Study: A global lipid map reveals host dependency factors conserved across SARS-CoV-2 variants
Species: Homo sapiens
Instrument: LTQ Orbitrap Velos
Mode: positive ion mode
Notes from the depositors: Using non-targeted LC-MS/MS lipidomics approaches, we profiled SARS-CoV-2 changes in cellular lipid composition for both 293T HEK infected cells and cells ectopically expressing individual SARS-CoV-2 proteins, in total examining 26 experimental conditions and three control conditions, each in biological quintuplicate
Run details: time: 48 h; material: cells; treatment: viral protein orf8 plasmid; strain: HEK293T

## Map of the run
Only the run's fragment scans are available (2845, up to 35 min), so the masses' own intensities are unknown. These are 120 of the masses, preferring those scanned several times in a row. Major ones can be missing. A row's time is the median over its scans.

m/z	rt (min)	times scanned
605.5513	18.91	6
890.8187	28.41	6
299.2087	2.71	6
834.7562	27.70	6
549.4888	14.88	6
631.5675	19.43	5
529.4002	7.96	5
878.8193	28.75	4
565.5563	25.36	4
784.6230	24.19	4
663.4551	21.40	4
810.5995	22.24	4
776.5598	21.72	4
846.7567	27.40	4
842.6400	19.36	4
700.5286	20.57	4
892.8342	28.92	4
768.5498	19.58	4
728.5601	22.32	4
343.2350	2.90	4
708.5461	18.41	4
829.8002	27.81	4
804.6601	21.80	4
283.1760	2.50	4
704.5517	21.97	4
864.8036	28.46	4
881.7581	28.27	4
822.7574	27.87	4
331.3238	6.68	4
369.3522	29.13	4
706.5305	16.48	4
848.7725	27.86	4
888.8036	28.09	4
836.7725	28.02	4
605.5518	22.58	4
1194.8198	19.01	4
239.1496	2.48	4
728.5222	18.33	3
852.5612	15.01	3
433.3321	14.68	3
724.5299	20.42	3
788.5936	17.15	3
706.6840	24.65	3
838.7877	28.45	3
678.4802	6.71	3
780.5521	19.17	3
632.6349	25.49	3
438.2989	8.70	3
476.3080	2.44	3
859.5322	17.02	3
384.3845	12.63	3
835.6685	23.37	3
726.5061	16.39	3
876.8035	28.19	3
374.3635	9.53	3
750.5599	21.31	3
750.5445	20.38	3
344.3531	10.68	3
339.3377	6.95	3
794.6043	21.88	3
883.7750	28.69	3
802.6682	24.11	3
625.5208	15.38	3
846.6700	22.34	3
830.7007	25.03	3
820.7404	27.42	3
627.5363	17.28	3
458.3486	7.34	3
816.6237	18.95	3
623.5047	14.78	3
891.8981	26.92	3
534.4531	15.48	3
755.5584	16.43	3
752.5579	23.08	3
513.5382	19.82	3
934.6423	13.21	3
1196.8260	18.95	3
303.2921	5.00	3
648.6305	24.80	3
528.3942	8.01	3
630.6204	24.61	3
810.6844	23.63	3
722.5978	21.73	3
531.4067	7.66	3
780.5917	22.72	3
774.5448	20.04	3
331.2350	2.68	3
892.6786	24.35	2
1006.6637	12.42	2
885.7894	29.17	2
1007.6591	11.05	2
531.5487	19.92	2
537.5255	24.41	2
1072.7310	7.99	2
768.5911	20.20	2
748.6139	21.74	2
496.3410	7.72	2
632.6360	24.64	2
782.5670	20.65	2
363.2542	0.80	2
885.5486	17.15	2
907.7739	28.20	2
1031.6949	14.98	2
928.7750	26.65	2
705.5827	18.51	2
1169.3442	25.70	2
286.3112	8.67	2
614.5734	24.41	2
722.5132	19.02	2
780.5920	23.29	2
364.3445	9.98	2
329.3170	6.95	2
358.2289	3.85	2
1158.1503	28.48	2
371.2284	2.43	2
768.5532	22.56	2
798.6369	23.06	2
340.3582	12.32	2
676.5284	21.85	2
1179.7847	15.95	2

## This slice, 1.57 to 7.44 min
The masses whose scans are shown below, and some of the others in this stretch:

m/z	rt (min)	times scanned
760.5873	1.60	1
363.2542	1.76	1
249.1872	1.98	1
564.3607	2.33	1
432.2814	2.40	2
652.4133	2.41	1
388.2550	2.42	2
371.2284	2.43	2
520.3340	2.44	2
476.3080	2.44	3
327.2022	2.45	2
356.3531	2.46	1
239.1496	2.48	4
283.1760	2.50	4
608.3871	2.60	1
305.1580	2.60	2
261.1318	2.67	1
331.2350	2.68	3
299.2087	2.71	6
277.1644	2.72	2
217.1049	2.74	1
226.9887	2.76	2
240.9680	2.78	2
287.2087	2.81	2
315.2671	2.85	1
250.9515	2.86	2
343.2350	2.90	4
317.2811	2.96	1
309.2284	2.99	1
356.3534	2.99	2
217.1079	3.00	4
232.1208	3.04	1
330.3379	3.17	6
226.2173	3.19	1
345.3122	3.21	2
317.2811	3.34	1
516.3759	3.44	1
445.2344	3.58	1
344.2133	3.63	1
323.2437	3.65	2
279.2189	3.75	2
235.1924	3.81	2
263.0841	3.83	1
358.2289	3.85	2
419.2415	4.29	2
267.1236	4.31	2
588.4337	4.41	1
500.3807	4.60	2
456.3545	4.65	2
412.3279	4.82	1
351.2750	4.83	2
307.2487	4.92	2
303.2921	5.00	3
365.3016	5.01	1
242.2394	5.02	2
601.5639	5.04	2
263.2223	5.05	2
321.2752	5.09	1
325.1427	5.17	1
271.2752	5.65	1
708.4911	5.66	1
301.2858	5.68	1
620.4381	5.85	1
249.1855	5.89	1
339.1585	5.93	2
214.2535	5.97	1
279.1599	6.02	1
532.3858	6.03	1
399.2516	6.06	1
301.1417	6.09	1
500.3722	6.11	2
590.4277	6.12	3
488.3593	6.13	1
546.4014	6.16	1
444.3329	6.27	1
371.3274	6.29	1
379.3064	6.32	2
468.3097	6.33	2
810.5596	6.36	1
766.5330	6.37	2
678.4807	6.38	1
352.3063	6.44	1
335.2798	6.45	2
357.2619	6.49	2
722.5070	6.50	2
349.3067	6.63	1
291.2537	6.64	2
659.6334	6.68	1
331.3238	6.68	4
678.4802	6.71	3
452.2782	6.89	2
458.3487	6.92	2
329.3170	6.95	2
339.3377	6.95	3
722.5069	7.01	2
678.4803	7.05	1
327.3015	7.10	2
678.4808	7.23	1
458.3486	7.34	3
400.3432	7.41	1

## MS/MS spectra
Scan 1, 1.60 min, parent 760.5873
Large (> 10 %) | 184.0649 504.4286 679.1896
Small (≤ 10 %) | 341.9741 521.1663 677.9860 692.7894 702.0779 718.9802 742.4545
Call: The ion is C42H83NO8P+. (p = 0.97) Likely class: Glycerophospholipids.

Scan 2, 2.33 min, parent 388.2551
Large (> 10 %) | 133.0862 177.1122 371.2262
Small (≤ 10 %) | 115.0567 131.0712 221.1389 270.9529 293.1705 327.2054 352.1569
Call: Likely Octaethylene glycol, OCCOCCOCCOCCOCCOCCOCCOCCO (C16H34O9, [M+NH4]+). This scan alone may not settle the call. (p = 0.73).
Structure candidates for C16H34O9 [M+NH4]+, most likely first: Octaethylene glycol, OCCOCCOCCOCCOCCOCCOCCOCCO 0.73 | other 0.27
Peak assignments: m/z 131.0712 C6H11O3+ | m/z 133.0862 C6H13O3+ (piece *CCOCCOCCO) | m/z 177.1122 C8H17O4+ (piece *CCOCCOCCOCCO)

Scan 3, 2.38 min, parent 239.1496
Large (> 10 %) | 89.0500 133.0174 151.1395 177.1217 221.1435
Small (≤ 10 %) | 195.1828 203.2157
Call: The ion is C10H23O6+. This scan alone may not settle the call. Some main peaks are unassigned, so the spectrum may be mixed.

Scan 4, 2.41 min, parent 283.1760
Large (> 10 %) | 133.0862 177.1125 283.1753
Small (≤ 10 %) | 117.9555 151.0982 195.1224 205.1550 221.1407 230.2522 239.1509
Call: Best structure, with high confidence: Hexaethylene glycol, OCCOCCOCCOCCOCCOCCO (C12H26O7, [M+H]+). (p = 0.96). Likely class: Organooxygen compounds.
Structure candidates for C12H26O7 [M+H]+, most likely first: Hexaethylene glycol, OCCOCCOCCOCCOCCOCCO 0.96 | other 0.04
Peak assignments: m/z 133.0862 C6H13O3+ (piece *CCOCCOCCO) | m/z 177.1125 C8H17O4+ (piece *CCOCCOCCOCCO) | m/z 195.1224 C8H19O5+ (piece *OCCOCCOCCOCCO) | m/z 283.1753 C12H27O7+ (precursor)

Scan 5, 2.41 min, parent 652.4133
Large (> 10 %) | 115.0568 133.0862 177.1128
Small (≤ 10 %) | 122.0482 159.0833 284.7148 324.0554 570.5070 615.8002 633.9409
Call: Likely HO-PEG14-OH, OCCOCCOCCOCCOCCOCCOCCOCCOCCOCCOCCOCCOCCOCCO (C28H58O15, [M+NH4]+). This scan alone may not settle the call. (p = 0.72).
Structure candidates for C28H58O15 [M+NH4]+, most likely first: HO-PEG14-OH, OCCOCCOCCOCCOCCOCCOCCOCCOCCOCCOCCOCCOCCOCCO 0.72 | other 0.28
Peak assignments: m/z 133.0862 C6H13O3+ (piece *CCOCCOCCO) | m/z 177.1128 C8H17O4+ (piece *CCOCCOCCOCCO)

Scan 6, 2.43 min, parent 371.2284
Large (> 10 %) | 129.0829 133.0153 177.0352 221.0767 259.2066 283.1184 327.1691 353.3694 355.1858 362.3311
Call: Comes out with scan 2, and together they fit one molecule, C16H34O9, as [M+NH4]+ there and [M+H]+ here. That would make the ion C16H35O9+.

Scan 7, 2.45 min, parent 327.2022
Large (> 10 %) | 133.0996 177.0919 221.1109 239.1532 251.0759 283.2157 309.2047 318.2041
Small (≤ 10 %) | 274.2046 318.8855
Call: Tentative composition C14H31O8+. Some main peaks are unassigned, so the spectrum may be mixed.

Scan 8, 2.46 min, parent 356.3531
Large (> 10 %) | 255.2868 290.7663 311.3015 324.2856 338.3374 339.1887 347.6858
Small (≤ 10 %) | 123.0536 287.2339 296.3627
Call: Tentative composition C22H46NO2+. Some main peaks are unassigned, so the spectrum may be mixed.

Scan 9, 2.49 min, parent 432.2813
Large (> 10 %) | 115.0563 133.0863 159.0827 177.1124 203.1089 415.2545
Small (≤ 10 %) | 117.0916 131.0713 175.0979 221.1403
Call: Likely Nonaethylene glycol, OCCOCCOCCOCCOCCOCCOCCOCCOCCO (C18H38O10, [M+NH4]+). (p = 0.78). Likely class: Organooxygen compounds.
Structure candidates for C18H38O10 [M+NH4]+, most likely first: Nonaethylene glycol, OCCOCCOCCOCCOCCOCCOCCOCCOCCO 0.78 | other 0.22
Peak assignments: m/z 133.0863 C6H13O3+ (piece *CCOCCOCCO) | m/z 177.1124 C8H17O4+ (piece *CCOCCOCCOCCO) | m/z 415.2545 C18H39O10+ (NH3 lost)

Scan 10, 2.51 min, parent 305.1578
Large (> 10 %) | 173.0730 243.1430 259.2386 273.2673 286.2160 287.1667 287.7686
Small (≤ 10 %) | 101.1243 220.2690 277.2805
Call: The ion is C12H26NaO7+. This ion alone may not settle the call. Some main peaks are unassigned, so the spectrum may be mixed.

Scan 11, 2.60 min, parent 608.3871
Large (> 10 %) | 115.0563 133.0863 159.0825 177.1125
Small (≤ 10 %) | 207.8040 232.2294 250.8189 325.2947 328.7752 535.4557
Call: Likely HO-PEG13-OH, OCCOCCOCCOCCOCCOCCOCCOCCOCCOCCOCCOCCOCCO (C26H54O14, [M+NH4]+). (p = 0.78). Likely class: Organooxygen compounds.
Structure candidates for C26H54O14 [M+NH4]+, most likely first: HO-PEG13-OH, OCCOCCOCCOCCOCCOCCOCCOCCOCCOCCOCCOCCOCCO 0.78 | other 0.22
Peak assignments: m/z 133.0863 C6H13O3+ (piece *CCOCCOCCO) | m/z 177.1125 C8H17O4+ (piece *CCOCCOCCOCCO)

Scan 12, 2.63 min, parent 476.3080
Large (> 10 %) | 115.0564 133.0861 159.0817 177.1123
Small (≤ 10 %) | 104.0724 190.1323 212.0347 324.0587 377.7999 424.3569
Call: Likely decaethylene glycol, OCCOCCOCCOCCOCCOCCOCCOCCOCCOCCO (C20H42O11, [M+NH4]+). This scan alone may not settle the call. (p = 0.72).
Structure candidates for C20H42O11 [M+NH4]+, most likely first: decaethylene glycol, OCCOCCOCCOCCOCCOCCOCCOCCOCCOCCO 0.72 | other 0.28
Peak assignments: m/z 133.0861 C6H13O3+ (piece *CCOCCOCCO) | m/z 159.0817 C11H11O+ | m/z 177.1123 C8H17O4+ (piece *CCOCCOCCOCCO)

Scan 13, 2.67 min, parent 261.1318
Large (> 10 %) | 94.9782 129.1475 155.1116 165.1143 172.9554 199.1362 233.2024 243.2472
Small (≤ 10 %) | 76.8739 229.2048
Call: Tentative composition C10H22NaO6+. This scan alone may not settle the call. Some main peaks are unassigned, so the spectrum may be mixed.

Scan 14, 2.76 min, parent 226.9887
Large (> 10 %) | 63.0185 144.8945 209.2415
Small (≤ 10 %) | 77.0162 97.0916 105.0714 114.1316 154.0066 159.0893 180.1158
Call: Reads as inorganic or metal-containing ion. This scan alone may not settle the call. (p = 0.78)

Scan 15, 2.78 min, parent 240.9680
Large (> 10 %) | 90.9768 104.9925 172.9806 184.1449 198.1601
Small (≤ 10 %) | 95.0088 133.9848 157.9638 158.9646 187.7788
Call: Reads as salt cluster ion (C4H5O6Na4+). (p = 0.97)

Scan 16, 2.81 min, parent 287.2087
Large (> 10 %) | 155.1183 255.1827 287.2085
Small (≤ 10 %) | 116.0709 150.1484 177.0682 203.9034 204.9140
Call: Losses from the precursor: CH4O to 255.1827. By mass alone: 155.1183 C8H15N2O+, 116.0709 C5H10NO2+. Candidate ion formulas, none certain: C13H27N4O3+, score 0.34. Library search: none.

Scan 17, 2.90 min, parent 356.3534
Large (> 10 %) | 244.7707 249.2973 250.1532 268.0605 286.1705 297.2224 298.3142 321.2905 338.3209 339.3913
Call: Tentative composition C22H46NO2+. Some main peaks are unassigned, so the spectrum may be mixed.

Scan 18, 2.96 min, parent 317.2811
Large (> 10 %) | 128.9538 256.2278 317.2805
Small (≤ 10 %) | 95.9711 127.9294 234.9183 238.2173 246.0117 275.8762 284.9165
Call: Tentative composition C17H37N2O3+. This ion alone may not settle the call. (p = 0.52).
Peak assignments: m/z 256.2278 C15H30NO2+ (C2H7NO lost) | m/z 317.2805 C17H37N2O3+ (precursor)

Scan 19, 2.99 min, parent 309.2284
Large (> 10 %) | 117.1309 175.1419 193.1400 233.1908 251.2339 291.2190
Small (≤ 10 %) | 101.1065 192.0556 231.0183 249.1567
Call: Tentative composition C15H33O6+. This scan alone may not settle the call. Some main peaks are unassigned, so the spectrum may be mixed.

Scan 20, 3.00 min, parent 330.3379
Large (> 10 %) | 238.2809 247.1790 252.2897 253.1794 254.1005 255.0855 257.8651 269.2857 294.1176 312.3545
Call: Tentative composition C20H44NO2+. This scan alone may not settle the call. Some main peaks are unassigned, so the spectrum may be mixed.

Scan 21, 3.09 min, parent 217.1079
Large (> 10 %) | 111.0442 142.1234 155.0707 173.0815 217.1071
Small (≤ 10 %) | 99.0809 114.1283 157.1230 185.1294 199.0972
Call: Tentative composition C10H17O5+. This spectrum alone may not be enough to confirm it. (p = 0.54).
Structure candidates, most likely first: bis(2-hydroxyethyl) hexanedioate, O=C(CCCCC(=O)OCCO)OCCO as [M+H-H2O]+ 0.06 | Lactone G (AA-DEG), O=C1CCCCC(=O)OCCOCCO1 as [M+H]+ 0.06 | 6-[2-(2-hydroxyethoxy)ethoxy]-6-oxohexanoic acid, O=C(O)CCCCC(=O)OCCOCCO as [M+H-H2O]+ 0.04 | other 0.84
Peak assignments: m/z 99.0809 C6H11O+ | m/z 111.0442 C6H7O2+ | m/z 155.0707 C8H11O3+ (C2H6O2 lost) | m/z 173.0815 C8H13O4+ (C2H4O lost) | m/z 199.0972 C10H15O4+ (H2O lost) | m/z 217.1071 C10H17O5+ (precursor)

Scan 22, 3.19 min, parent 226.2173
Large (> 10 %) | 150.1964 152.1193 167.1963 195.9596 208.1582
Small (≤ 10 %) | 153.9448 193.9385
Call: Tentative composition C14H28NO+. This ion alone may not settle the call. Some main peaks are unassigned, so the spectrum may be mixed.

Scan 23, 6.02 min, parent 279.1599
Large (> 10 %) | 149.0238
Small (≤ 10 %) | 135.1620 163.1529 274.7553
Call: Likely formula C16H22O4 ([M+H]+, ion C16H23O4+). (p = 0.90). Likely class: Benzene and substituted derivatives.
Peak assignments: m/z 149.0238 C8H5O3+

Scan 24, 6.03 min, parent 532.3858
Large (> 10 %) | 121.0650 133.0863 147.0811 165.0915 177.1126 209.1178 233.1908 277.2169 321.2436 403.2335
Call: Likely CC(C)(C)CC(C)(C)c1ccc(OCCOCCOCCOCCOCCOCCOCCO)cc1 (C28H50O8, [M+NH4]+). (p = 0.74). Likely class: Benzene and substituted derivatives.
Structure candidates for C28H50O8 [M+NH4]+, most likely first: CC(C)(C)CC(C)(C)c1ccc(OCCOCCOCCOCCOCCOCCOCCO)cc1 0.74 | other 0.26
Peak assignments: m/z 121.0650 C8H9O+ | m/z 147.0811 C10H11O+ | m/z 165.0915 C10H13O2+ | m/z 209.1178 C12H17O3+ | m/z 233.1908 C16H25O+ (piece *CCOc1ccc(C(C)(C)CC(C)(C)C)cc1) | m/z 277.2169 C18H29O2+ (piece *CCOCCOc1ccc(C(C)(C)CC(C)(C)C)cc1) | m/z 403.2335 C20H35O8+ (piece *c1ccc(OCCOCCOCCOCCOCCOCCOCCO)cc1)

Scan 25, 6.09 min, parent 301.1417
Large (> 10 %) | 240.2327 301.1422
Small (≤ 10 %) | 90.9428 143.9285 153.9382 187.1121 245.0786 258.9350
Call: Tentative composition C16H22NaO4+.

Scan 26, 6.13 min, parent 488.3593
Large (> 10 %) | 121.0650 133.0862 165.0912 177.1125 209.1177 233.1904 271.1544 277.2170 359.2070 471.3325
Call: Likely CC(C)(C)CC(C)(C)c1ccc(OCCOCCOCCOCCOCCOCCO)cc1 (C26H46O7, [M+NH4]+). (p = 0.73). Likely class: Benzene and substituted derivatives.
Structure candidates for C26H46O7 [M+NH4]+, most likely first: CC(C)(C)CC(C)(C)c1ccc(OCCOCCOCCOCCOCCOCCO)cc1 0.73 | other 0.27
Peak assignments: m/z 121.0650 C8H9O+ | m/z 165.0912 C10H13O2+ | m/z 209.1177 C12H17O3+ | m/z 233.1904 C16H25O+ (piece *CCOc1ccc(C(C)(C)CC(C)(C)C)cc1) | m/z 271.1544 C14H23O5+ | m/z 359.2070 C18H31O7+ (piece *c1ccc(OCCOCCOCCOCCOCCOCCO)cc1) | m/z 471.3325 C26H47O7+ (NH3 lost)

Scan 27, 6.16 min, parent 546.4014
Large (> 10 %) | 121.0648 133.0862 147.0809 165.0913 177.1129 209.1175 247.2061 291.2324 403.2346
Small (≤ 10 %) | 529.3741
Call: [M+NH4]+ of C29H52O8; a weak lead is CCCCCCCCCc1ccc(OCCOCCOCCOCCOCCOCCOCCO)cc1 or something close to it. (p = 0.51).
Structure candidates for C29H52O8 [M+NH4]+, most likely first: CCCCCCCCCc1ccc(OCCOCCOCCOCCOCCOCCOCCO)cc1 0.21 | CCCCCCC(C)(C)c1ccc(OCCOCCOCCOCCOCCOCCOCCO)cc1 0.17 | other 0.62
Peak assignments: m/z 121.0648 C8H9O+ | m/z 147.0809 C10H11O+ | m/z 165.0913 C10H13O2+ | m/z 209.1175 C12H17O3+ | m/z 247.2061 C17H27O+ | m/z 291.2324 C19H31O2+ | m/z 403.2346 C20H35O8+ | m/z 529.3741 C29H53O8+ (NH3 lost)

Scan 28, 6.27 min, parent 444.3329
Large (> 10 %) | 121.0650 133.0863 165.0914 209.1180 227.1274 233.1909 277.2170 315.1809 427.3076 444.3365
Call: Likely CC(C)(C)CC(C)(C)c1ccc(OCCOCCOCCOCCOCCO)cc1 (C24H42O6, [M+NH4]+). (p = 0.71). Likely class: Benzene and substituted derivatives.
Structure candidates for C24H42O6 [M+NH4]+, most likely first: CC(C)(C)CC(C)(C)c1ccc(OCCOCCOCCOCCOCCO)cc1 0.71 | CCCCCC(C)(C)c1ccc(OCCOCCOCCOCCOCCO)cc1 0.04 | other 0.25
Peak assignments: m/z 121.0650 C8H9O+ | m/z 165.0914 C10H13O2+ | m/z 209.1180 C12H17O3+ | m/z 227.1274 C12H19O4+ | m/z 233.1909 C16H25O+ (piece *CCOc1ccc(C(C)(C)CC(C)(C)C)cc1) | m/z 315.1809 C16H27O6+ (piece *c1ccc(OCCOCCOCCOCCOCCO)cc1) | m/z 427.3076 C24H43O6+ (NH3 lost) | m/z 444.3365 C24H46NO6+ (precursor)

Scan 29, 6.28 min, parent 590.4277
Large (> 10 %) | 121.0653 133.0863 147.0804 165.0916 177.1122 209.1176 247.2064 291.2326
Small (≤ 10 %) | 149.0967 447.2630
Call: [M+NH4]+ of C31H56O9; a weak lead is CCCCCCCCCc1ccc(OCCOCCOCCOCCOCCOCCOCCOCCO)cc1 or something close to it. (p = 0.52).
Structure candidates for C31H56O9 [M+NH4]+, most likely first: CCCCCCCCCc1ccc(OCCOCCOCCOCCOCCOCCOCCOCCO)cc1 0.29 | CCC(C)CCC(CC)c1ccc(OCCOCCOCCOCCOCCOCCOCCOCCO)cc1 0.04 | CCCCCCC(C)(C)c1ccc(OCCOCCOCCOCCOCCOCCOCCOCCO)cc1 0.04 | CCCCC(CCCC)c1ccc(OCCOCCOCCOCCOCCOCCOCCOCCO)cc1 0.03 | other 0.60
Peak assignments: m/z 121.0653 C8H9O+ | m/z 147.0804 C10H11O+ | m/z 149.0967 C10H13O+ | m/z 165.0916 C10H13O2+ | m/z 209.1176 C12H17O3+ | m/z 247.2064 C17H27O+ | m/z 291.2326 C19H31O2+

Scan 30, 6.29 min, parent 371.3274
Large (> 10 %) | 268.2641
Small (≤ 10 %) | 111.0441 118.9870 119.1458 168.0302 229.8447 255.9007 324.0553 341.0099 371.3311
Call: The ion is C21H43N2O3+. (p = 0.97).
Peak assignments: m/z 268.2641 C17H34NO+ | m/z 371.3311 C21H43N2O3+ (precursor)

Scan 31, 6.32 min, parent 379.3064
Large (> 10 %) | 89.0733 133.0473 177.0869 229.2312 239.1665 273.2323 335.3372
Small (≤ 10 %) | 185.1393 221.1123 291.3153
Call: The ion is C20H43O6+. This scan alone may not settle the call. Some main peaks are unassigned, so the spectrum may be mixed.

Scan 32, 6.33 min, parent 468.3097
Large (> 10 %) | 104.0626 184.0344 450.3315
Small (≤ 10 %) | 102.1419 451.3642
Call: The ion is C22H47NO7P+. This scan alone may not settle the call. Some main peaks are unassigned, so the spectrum may be mixed.

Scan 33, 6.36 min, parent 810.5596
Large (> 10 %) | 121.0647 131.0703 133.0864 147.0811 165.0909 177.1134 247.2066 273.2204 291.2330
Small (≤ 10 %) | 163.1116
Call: [M+NH4]+ of C41H76O14; a weak lead is CCCCCCCCCc1ccc(OCCOCCOCCOCCOCCOCCOCCOCCOCCOCCOCCOCCOCCO)cc1 or something close to it. (p = 0.52). Likely class: Phenol ethers.
Structure candidates for C41H76O14 [M+NH4]+, most likely first: CCCCCCCCCc1ccc(OCCOCCOCCOCCOCCOCCOCCOCCOCCOCCOCCOCCOCCO)cc1 0.38 | CCC(C)CCC(CC)c1ccc(OCCOCCOCCOCCOCCOCCOCCOCCOCCOCCOCCOCCOCCO)cc1 0.06 | CCCCCCC(C)(C)c1ccc(OCCOCCOCCOCCOCCOCCOCCOCCOCCOCCOCCOCCOCCO)cc1 0.05 | CCCCCC(C)(CC)c1ccc(OCCOCCOCCOCCOCCOCCOCCOCCOCCOCCOCCOCCOCCO)cc1 0.04 | other 0.47
Peak assignments: m/z 121.0647 C8H9O+ | m/z 131.0703 C6H11O3+ | m/z 133.0864 C6H13O3+ | m/z 147.0811 C10H11O+ | m/z 163.1116 C11H15O+ | m/z 165.0909 C10H13O2+ | m/z 177.1134 C8H17O4+ | m/z 247.2066 C17H27O+ | m/z 291.2330 C19H31O2+

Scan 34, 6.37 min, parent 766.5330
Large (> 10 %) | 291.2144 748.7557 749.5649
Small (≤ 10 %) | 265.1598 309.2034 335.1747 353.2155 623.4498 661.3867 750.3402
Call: The ion is C39H76NO13+. This scan alone may not settle the call. Some main peaks are unassigned, so the spectrum may be mixed.

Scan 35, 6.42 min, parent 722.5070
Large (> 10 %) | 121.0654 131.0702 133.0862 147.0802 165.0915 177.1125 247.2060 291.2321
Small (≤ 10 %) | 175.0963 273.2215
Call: [M+NH4]+ of C37H68O12; a weak lead is CCCCCCCCCc1ccc(OCCOCCOCCOCCOCCOCCOCCOCCOCCOCCOCCO)cc1 or something close to it. (p = 0.52). Likely class: Phenol ethers.
Structure candidates for C37H68O12 [M+NH4]+, most likely first: CCCCCCCCCc1ccc(OCCOCCOCCOCCOCCOCCOCCOCCOCCOCCOCCO)cc1 0.39 | CCCCCCC(C)(C)c1ccc(OCCOCCOCCOCCOCCOCCOCCOCCOCCOCCOCCO)cc1 0.05 | CCC(C)CCC(CC)c1ccc(OCCOCCOCCOCCOCCOCCOCCOCCOCCOCCOCCO)cc1 0.05 | CCCCCC(C)(CC)c1ccc(OCCOCCOCCOCCOCCOCCOCCOCCOCCOCCOCCO)cc1 0.04 | other 0.47
Peak assignments: m/z 121.0654 C8H9O+ | m/z 131.0702 C6H11O3+ | m/z 133.0862 C6H13O3+ | m/z 147.0802 C10H11O+ | m/z 165.0915 C10H13O2+ | m/z 175.0963 C8H15O4+ | m/z 177.1125 C8H17O4+ | m/z 247.2060 C17H27O+ | m/z 273.2215 C19H29O+ | m/z 291.2321 C19H31O2+

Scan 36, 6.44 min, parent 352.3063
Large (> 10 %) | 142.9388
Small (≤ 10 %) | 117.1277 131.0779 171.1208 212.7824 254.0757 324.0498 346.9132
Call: Tentative composition C18H42NO5+. This ion alone may not settle the call. Some main peaks are unassigned, so the spectrum may be mixed.

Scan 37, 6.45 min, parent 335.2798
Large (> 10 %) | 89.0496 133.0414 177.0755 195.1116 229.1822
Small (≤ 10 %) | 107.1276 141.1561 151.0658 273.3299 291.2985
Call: The ion is C18H39O5+. This scan alone may not settle the call. Some main peaks are unassigned, so the spectrum may be mixed.

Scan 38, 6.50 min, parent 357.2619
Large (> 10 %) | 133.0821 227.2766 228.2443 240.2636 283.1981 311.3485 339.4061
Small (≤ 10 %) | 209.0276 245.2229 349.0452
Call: The ion is C18H38NaO5+. This ion alone may not settle the call. Some main peaks are unassigned, so the spectrum may be mixed.

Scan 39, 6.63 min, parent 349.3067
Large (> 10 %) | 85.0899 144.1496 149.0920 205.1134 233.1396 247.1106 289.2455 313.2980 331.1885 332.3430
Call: By mass alone: 149.0920 C5H13N2O3+, 144.1496 C7H18N3+. Formula: undetermined. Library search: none.

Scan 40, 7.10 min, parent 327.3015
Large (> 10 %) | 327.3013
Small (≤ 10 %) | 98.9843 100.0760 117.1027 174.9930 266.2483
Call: Tentative composition C19H39N2O2+. This scan alone may not settle the call. (p = 0.83).
Peak assignments: m/z 100.0760 C5H10NO+ | m/z 117.1027 C5H13N2O+ | m/z 266.2483 C17H32NO+ (C2H7NO lost) | m/z 327.3013 C19H39N2O2+ (precursor)

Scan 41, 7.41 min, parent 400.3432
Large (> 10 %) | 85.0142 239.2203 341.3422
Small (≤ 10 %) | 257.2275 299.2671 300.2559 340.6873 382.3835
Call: The ion is C23H46NO4+. (p = 1.00).
Peak assignments: m/z 341.3422 C22H45O2+ (CHNO2 lost)

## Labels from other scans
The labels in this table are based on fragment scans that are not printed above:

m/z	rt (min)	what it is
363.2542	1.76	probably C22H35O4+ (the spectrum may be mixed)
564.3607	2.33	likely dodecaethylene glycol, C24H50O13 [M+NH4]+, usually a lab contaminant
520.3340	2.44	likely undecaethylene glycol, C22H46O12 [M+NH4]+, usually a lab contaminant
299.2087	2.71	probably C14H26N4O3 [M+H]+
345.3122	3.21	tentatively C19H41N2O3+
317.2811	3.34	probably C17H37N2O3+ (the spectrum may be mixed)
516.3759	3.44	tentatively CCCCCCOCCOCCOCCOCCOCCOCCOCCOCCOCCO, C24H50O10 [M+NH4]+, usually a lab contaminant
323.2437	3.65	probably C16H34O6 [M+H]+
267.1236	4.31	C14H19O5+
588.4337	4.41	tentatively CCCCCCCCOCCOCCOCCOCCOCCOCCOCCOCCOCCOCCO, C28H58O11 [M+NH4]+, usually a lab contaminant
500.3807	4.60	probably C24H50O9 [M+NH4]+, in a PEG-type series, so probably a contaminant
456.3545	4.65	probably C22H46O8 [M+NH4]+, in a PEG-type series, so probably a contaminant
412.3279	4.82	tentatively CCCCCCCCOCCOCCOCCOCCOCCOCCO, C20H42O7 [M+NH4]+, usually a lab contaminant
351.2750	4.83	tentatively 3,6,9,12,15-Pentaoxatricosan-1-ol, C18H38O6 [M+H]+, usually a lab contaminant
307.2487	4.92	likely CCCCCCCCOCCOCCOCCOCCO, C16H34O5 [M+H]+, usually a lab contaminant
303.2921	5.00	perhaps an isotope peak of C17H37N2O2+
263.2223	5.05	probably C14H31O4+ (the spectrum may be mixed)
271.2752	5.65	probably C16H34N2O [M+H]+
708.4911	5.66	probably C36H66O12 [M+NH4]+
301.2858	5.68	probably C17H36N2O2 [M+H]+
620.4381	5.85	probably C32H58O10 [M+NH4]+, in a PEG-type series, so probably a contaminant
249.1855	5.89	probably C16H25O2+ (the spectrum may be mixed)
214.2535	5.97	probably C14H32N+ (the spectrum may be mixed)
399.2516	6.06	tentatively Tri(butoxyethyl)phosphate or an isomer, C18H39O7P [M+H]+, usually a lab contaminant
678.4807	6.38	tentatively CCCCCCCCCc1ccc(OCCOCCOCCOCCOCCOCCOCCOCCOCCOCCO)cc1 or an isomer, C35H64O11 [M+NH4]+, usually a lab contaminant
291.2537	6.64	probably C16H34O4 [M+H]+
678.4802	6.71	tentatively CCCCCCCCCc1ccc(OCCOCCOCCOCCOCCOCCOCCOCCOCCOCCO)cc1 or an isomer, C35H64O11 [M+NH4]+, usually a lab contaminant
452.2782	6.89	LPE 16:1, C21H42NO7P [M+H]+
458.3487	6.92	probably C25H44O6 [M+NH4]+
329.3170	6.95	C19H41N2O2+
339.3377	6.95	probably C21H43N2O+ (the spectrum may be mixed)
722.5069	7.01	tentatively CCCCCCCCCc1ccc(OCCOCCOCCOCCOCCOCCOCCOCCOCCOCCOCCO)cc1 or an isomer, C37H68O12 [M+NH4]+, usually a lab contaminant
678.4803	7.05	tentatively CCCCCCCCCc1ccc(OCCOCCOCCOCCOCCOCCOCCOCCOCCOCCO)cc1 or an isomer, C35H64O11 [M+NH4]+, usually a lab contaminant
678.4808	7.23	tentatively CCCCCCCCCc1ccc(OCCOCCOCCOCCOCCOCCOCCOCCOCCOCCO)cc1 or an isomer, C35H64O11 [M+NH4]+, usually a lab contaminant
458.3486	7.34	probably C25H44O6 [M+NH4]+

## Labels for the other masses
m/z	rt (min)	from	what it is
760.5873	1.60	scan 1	C42H83NO8P+
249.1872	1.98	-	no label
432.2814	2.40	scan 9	likely Nonaethylene glycol, C18H38O10 [M+NH4]+, usually a lab contaminant
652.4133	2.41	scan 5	likely HO-PEG14-OH, C28H58O15 [M+NH4]+, usually a lab contaminant
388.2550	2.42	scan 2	likely Octaethylene glycol, C16H34O9 [M+NH4]+, usually a lab contaminant
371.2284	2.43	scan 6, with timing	probably [M+H]+ of the molecule that gives 388.2550 (likely Octaethylene glycol), usually a lab contaminant
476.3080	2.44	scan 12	likely decaethylene glycol, C20H42O11 [M+NH4]+, usually a lab contaminant
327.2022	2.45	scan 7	tentatively C14H31O8+ (the spectrum may be mixed)
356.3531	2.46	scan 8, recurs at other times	tentatively C22H46NO2+ (the spectrum may be mixed) (perhaps background, or a peak's tail)
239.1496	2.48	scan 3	probably C10H23O6+ (the spectrum may be mixed)
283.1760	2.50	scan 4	Hexaethylene glycol, C12H26O7 [M+H]+, usually a lab contaminant
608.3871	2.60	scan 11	likely HO-PEG13-OH, C26H54O14 [M+NH4]+, usually a lab contaminant
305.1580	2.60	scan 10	probably C12H26NaO7+ (the spectrum may be mixed)
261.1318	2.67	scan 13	tentatively C10H22NaO6+ (the spectrum may be mixed)
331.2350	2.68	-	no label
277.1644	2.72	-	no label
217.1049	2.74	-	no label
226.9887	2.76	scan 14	probably an inorganic or metal-containing ion
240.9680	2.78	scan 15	probably a salt cluster ion
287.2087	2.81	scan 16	no label
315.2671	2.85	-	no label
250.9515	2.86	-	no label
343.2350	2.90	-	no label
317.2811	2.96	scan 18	tentatively C17H37N2O3+
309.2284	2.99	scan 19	tentatively C15H33O6+ (the spectrum may be mixed)
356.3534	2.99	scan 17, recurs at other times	tentatively C22H46NO2+ (the spectrum may be mixed) (perhaps background, or a peak's tail)
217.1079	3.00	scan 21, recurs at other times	tentatively C10H17O5+ (perhaps background, or a peak's tail)
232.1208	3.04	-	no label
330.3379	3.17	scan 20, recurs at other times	tentatively C20H44NO2+ (the spectrum may be mixed) (perhaps background, or a peak's tail)
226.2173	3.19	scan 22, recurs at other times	tentatively C14H28NO+ (the spectrum may be mixed) (perhaps background, or a peak's tail)
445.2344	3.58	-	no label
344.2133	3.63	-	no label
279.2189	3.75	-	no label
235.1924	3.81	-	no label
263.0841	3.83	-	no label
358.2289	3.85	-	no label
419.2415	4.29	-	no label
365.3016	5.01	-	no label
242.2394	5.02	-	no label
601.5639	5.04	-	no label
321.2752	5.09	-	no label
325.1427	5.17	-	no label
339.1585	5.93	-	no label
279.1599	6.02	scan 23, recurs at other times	probably C16H22O4 [M+H]+ (perhaps background, or a peak's tail)
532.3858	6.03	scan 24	likely CC(C)(C)CC(C)(C)c1ccc(OCCOCCOCCOCCOCCOCCOCCO)cc1, C28H50O8 [M+NH4]+, usually a lab contaminant
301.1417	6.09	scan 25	tentatively C16H22NaO4+
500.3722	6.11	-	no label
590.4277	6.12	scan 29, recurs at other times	tentatively CCCCCCCCCc1ccc(OCCOCCOCCOCCOCCOCCOCCOCCO)cc1 or an isomer, C31H56O9 [M+NH4]+, usually a lab contaminant (perhaps background, or a peak's tail)
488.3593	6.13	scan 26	likely CC(C)(C)CC(C)(C)c1ccc(OCCOCCOCCOCCOCCOCCO)cc1, C26H46O7 [M+NH4]+, usually a lab contaminant
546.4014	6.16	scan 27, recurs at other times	tentatively CCCCCCCCCc1ccc(OCCOCCOCCOCCOCCOCCOCCO)cc1 or an isomer, C29H52O8 [M+NH4]+, usually a lab contaminant (perhaps background, or a peak's tail)
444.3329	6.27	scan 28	likely CC(C)(C)CC(C)(C)c1ccc(OCCOCCOCCOCCOCCO)cc1, C24H42O6 [M+NH4]+, usually a lab contaminant
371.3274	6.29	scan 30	C21H43N2O3+
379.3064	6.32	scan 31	probably C20H43O6+ (the spectrum may be mixed)
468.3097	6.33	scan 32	probably C22H47NO7P+ (the spectrum may be mixed)
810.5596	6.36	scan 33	tentatively CCCCCCCCCc1ccc(OCCOCCOCCOCCOCCOCCOCCOCCOCCOCCOCCOCCOCCO)cc1 or an isomer, C41H76O14 [M+NH4]+, usually a lab contaminant
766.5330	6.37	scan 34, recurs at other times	probably C39H76NO13+ (the spectrum may be mixed) (perhaps background, or a peak's tail)
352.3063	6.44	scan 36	tentatively C18H42NO5+ (the spectrum may be mixed)
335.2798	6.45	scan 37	probably C18H39O5+ (the spectrum may be mixed)
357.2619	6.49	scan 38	probably C18H38NaO5+ (the spectrum may be mixed)
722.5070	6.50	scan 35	tentatively CCCCCCCCCc1ccc(OCCOCCOCCOCCOCCOCCOCCOCCOCCOCCOCCO)cc1 or an isomer, C37H68O12 [M+NH4]+, usually a lab contaminant
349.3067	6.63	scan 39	no label
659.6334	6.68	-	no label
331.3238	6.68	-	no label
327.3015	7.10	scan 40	tentatively C19H39N2O2+
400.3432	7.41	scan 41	C23H46NO4+

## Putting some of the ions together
- At 2.42 min, 2 masses probably come from one molecule, likely Octaethylene glycol (C16H34O9), usually a lab contaminant: 388.2550 [M+NH4]+ and 371.2284 [M+H]+.